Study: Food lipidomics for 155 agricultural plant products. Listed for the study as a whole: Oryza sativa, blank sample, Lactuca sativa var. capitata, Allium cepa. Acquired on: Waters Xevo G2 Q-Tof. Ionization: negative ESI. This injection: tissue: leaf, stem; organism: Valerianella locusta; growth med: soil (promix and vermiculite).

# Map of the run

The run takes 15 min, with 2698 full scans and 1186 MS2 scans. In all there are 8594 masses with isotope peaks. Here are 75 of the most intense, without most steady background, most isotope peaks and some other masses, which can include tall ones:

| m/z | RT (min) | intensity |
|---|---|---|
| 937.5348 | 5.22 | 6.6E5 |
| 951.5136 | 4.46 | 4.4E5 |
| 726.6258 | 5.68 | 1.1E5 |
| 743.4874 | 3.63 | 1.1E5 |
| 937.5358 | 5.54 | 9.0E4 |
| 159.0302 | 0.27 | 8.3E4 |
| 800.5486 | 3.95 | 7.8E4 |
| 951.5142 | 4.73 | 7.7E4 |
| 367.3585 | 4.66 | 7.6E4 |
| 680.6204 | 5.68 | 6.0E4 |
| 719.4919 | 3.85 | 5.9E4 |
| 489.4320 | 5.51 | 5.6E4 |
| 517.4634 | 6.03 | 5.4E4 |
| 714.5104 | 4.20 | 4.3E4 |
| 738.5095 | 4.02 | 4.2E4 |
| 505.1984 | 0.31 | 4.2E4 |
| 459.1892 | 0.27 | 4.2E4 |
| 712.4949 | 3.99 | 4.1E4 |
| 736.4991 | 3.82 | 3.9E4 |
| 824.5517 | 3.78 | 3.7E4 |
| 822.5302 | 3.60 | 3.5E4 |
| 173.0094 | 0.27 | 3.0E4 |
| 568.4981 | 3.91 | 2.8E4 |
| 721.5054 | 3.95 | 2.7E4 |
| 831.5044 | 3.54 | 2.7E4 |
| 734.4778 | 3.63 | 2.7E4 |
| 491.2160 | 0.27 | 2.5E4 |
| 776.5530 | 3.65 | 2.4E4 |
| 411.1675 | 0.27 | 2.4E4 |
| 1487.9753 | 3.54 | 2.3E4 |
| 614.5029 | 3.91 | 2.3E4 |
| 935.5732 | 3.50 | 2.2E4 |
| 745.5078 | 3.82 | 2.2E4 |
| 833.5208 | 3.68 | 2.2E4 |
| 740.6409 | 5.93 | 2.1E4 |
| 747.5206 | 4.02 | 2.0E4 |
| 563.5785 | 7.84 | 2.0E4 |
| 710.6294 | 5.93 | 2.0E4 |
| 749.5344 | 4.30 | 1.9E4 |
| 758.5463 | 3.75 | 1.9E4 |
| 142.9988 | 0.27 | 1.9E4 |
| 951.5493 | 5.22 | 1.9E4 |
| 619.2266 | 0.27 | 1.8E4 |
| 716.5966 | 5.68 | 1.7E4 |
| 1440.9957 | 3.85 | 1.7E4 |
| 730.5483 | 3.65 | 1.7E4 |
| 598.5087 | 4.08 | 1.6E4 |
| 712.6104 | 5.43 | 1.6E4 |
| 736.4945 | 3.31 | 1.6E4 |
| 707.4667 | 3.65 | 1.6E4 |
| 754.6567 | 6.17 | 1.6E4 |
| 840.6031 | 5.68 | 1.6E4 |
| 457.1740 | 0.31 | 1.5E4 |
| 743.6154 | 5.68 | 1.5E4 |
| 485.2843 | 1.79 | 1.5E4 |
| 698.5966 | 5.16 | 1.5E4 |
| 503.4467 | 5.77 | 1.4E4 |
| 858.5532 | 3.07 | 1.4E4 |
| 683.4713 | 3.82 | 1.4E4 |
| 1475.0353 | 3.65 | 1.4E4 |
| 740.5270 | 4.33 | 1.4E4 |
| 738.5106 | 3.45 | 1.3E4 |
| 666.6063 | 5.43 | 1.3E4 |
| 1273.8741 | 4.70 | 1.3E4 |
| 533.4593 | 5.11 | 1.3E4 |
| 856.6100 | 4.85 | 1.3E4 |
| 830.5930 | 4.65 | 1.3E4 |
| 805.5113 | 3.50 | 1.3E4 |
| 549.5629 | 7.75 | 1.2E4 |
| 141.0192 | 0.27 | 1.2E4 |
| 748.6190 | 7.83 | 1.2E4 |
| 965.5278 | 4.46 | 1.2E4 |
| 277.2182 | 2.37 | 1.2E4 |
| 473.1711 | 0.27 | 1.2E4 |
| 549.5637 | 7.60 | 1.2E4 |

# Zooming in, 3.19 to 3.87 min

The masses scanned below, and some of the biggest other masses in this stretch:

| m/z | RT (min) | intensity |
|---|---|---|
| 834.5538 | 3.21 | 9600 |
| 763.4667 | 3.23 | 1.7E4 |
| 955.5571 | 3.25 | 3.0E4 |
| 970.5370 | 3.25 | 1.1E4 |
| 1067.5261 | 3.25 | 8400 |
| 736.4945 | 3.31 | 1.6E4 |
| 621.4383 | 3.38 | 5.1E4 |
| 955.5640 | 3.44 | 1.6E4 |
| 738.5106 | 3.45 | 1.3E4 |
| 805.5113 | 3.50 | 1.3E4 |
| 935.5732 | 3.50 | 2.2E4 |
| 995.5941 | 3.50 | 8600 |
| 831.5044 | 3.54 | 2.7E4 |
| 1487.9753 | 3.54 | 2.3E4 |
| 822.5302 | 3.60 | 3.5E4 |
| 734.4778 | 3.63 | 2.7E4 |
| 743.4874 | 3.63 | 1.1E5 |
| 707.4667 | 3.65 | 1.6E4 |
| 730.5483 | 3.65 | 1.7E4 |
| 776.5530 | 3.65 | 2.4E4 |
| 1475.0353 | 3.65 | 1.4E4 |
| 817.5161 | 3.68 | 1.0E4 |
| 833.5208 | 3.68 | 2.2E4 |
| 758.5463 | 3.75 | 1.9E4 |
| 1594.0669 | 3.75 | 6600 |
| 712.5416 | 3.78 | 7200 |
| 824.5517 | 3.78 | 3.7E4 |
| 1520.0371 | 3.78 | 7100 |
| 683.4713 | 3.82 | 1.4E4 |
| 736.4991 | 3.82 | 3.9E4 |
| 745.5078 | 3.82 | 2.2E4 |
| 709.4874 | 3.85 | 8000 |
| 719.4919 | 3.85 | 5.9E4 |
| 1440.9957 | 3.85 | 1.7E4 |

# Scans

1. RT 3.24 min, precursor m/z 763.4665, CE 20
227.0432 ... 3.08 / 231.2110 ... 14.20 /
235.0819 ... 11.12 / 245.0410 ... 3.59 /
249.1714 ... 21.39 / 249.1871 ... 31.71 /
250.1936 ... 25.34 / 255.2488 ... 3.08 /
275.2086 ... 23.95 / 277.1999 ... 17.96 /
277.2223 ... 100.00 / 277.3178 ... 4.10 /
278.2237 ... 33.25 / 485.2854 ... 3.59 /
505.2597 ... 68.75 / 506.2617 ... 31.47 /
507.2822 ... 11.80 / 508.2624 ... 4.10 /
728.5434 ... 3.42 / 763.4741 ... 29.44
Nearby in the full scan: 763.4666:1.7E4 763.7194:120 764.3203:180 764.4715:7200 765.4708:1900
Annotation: Ion formula probably C42H68O10P-. A better scan would help confirm this. Confidence 0.72.

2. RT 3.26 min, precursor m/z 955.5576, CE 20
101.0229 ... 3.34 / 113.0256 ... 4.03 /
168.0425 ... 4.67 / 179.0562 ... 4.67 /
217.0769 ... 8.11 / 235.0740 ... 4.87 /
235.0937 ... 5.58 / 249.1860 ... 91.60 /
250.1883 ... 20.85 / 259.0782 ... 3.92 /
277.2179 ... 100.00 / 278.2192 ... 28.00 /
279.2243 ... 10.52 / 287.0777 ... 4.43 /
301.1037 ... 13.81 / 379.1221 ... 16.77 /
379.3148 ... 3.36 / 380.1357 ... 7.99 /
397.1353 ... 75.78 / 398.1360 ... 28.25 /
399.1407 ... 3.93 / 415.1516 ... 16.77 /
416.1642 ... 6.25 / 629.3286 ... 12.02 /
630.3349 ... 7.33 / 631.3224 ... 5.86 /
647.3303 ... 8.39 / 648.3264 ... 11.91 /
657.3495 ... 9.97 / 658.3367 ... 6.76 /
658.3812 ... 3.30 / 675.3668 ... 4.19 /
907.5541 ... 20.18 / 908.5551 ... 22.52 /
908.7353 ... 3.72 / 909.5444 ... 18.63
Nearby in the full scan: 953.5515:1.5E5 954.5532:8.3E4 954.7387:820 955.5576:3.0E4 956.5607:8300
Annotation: Neutral losses: CH2O2 to 909.5444. Ion formula probably C50H84O15P-. Confidence 0.60.

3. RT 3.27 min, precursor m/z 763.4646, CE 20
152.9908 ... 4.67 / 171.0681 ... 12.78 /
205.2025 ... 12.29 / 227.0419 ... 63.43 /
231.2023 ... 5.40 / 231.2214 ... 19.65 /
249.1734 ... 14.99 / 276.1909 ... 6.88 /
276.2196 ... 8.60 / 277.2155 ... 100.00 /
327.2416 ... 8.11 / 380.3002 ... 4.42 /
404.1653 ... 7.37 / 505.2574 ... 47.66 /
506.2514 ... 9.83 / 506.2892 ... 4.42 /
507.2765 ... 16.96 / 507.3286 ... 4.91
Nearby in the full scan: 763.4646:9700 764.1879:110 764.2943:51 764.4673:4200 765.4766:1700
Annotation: Ion formula probably C42H68O10P-.

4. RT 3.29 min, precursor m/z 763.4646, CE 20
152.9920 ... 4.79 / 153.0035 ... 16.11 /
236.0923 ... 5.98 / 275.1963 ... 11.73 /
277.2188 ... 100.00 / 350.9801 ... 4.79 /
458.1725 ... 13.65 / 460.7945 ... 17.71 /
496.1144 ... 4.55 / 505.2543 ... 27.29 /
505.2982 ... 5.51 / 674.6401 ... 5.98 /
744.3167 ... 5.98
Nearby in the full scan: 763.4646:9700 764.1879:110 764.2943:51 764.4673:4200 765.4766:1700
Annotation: Fragment formulas: 505.2543 C24H42O9P-, 277.2188 C18H29O2-. Ion formula probably C42H68O10P-.

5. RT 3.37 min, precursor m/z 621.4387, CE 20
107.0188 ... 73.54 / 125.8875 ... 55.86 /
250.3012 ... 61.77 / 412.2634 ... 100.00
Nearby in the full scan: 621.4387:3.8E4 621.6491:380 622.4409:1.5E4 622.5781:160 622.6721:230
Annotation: Composition C36H61O8-; not identified further. A better scan would help confirm this. Much of the strong signal is not assigned to this ion.

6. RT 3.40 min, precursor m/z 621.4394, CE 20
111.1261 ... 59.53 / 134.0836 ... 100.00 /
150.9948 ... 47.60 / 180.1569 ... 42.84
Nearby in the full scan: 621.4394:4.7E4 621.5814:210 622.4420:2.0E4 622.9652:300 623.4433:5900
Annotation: Ion formula probably C36H61O8-. A better scan would help confirm this.

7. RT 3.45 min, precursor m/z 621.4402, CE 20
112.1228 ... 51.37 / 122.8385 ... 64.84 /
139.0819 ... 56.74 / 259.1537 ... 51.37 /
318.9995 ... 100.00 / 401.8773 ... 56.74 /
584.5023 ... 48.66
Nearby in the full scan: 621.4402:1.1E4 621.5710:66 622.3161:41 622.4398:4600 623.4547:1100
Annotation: Ion formula probably C36H61O8-. Much of the strong signal is not assigned to this ion.

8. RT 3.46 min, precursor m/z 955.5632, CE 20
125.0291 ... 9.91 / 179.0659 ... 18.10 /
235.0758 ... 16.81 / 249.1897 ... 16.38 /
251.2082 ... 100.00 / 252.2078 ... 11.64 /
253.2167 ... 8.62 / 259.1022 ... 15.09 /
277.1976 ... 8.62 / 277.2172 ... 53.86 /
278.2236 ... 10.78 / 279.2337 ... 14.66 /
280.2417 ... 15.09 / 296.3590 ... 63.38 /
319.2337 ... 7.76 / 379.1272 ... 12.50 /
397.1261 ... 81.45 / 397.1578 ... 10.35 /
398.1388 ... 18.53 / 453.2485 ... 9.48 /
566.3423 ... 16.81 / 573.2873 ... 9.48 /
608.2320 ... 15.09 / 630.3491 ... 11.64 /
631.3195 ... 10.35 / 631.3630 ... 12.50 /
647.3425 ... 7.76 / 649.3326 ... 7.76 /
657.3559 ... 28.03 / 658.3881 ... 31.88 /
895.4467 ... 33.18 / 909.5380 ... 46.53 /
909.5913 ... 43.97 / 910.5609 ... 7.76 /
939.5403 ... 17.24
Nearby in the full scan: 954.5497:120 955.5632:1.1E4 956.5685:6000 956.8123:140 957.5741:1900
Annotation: Ion formula probably C50H84O15P-.

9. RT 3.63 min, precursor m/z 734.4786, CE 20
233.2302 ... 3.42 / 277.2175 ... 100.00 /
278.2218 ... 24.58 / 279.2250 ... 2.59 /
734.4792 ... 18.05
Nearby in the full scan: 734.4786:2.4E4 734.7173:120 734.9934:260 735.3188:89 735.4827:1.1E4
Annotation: C41H69NO8P-; most likely C41H70NO8P as [M-H]-. No structure assigned. Confidence 0.99. Class: Glycerophospholipids.
Possible structures for C41H70NO8P [M-H]- (probability): CCC=CCC=CCC=CCCCCCCCC(=O)OCC(O)COP(=O)(O)OCCNC(=O)CCCCC=CCC=CCC=CCCCCC, p=12% | something else, p=88%

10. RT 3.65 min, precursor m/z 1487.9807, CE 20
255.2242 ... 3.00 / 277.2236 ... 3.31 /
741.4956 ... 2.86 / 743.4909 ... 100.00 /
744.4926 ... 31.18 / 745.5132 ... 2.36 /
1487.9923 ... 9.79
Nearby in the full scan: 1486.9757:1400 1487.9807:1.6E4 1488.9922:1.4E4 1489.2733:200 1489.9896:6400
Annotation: Composition C80H145O20P2-; not identified further. Another ion of the same compound would help confirm this. Much of the strong signal is not assigned to this ion.

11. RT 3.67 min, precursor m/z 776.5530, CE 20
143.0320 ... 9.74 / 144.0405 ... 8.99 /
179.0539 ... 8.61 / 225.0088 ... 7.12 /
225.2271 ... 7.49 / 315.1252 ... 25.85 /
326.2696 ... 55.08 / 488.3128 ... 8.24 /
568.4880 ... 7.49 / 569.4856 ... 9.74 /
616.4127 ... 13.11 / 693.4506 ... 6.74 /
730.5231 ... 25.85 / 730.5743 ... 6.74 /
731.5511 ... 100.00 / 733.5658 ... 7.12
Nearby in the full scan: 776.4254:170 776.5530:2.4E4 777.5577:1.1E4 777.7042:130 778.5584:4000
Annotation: Ion formula probably C41H78NO12-. Confidence 0.80.

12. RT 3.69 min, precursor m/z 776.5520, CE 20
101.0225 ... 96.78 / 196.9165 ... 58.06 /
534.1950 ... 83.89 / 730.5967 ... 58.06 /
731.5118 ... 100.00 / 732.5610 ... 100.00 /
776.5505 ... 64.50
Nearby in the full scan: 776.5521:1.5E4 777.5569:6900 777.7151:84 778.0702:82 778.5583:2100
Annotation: Neutral losses: CO2 to 732.5610. Ion formula probably C41H78NO12-. A better scan would help confirm this.

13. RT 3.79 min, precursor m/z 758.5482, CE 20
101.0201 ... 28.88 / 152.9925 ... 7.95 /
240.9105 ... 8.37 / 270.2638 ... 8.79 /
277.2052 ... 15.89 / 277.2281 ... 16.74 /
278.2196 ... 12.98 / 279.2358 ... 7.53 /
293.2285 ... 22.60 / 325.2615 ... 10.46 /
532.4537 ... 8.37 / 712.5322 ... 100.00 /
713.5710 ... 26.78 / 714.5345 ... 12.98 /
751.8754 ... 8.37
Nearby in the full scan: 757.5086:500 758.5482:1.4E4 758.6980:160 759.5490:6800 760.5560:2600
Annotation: Composition C41H76NO11-; not identified further. A better scan would help confirm this. Confidence 0.95.

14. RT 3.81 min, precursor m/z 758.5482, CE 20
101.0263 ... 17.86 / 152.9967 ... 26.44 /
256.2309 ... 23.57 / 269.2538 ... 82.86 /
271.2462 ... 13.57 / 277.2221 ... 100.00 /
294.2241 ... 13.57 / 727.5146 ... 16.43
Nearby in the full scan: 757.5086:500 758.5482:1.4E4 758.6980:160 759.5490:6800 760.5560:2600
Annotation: Composition C41H76NO11-; not identified further. A better scan would help confirm this. Much of the strong signal is not assigned to this ion.

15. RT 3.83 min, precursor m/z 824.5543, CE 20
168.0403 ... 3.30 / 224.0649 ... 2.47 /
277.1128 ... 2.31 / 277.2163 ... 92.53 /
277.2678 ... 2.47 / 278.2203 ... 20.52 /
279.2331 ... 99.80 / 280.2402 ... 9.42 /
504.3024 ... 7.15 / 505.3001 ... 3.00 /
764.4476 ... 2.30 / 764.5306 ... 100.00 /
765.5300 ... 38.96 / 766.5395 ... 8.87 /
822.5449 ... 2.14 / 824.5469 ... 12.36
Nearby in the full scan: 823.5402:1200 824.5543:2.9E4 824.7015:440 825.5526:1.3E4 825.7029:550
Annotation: Neutral losses: C2H4O2 to 764.5306. Composition C45H79NO10P-; not identified further. Confidence 1.00. Class: Glycerophospholipids.

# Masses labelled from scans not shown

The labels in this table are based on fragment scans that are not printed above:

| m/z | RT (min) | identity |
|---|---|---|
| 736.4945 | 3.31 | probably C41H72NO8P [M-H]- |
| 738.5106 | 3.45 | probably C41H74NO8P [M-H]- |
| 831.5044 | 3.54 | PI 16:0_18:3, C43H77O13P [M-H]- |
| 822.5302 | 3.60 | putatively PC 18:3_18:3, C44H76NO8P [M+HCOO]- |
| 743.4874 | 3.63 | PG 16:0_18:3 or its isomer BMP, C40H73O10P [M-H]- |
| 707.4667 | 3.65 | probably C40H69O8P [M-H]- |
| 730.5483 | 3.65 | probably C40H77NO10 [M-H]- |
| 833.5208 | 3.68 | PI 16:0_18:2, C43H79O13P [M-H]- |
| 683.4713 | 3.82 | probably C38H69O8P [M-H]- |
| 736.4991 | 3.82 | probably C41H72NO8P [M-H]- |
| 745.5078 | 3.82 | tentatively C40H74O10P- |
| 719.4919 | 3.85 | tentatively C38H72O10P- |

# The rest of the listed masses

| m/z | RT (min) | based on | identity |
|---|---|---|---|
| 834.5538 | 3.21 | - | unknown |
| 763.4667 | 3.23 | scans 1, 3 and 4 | tentatively C42H68O10P- |
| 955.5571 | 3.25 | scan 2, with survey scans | probably an isotope peak of 953.5508, and not the ion that its scan alone suggests |
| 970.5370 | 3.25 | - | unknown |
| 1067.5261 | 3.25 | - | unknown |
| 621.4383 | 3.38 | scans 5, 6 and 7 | probably C36H61O8- (the spectrum may be mixed) |
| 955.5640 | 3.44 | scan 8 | tentatively C50H84O15P- |
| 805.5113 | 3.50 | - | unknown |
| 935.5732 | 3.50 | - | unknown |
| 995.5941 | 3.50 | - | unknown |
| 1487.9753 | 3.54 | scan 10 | probably C80H145O20P2- (the spectrum may be mixed) |
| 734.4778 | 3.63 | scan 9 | probably C41H70NO8P [M-H]- |
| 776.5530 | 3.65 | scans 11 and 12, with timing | probably [M+HCOO]- of the molecule that gives 730.5483 (C40H77NO10) |
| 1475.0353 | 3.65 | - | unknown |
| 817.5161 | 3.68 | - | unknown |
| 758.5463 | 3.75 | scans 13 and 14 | probably C41H76NO11- |
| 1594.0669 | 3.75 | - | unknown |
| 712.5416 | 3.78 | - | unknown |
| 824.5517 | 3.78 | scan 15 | C45H79NO10P- |
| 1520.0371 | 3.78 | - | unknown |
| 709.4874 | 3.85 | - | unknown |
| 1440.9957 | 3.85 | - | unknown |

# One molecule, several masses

- At 3.65 min, 2 masses probably come from one molecule, C40H77NO10: 730.5483 [M-H]- and 776.5530 [M+HCOO]-.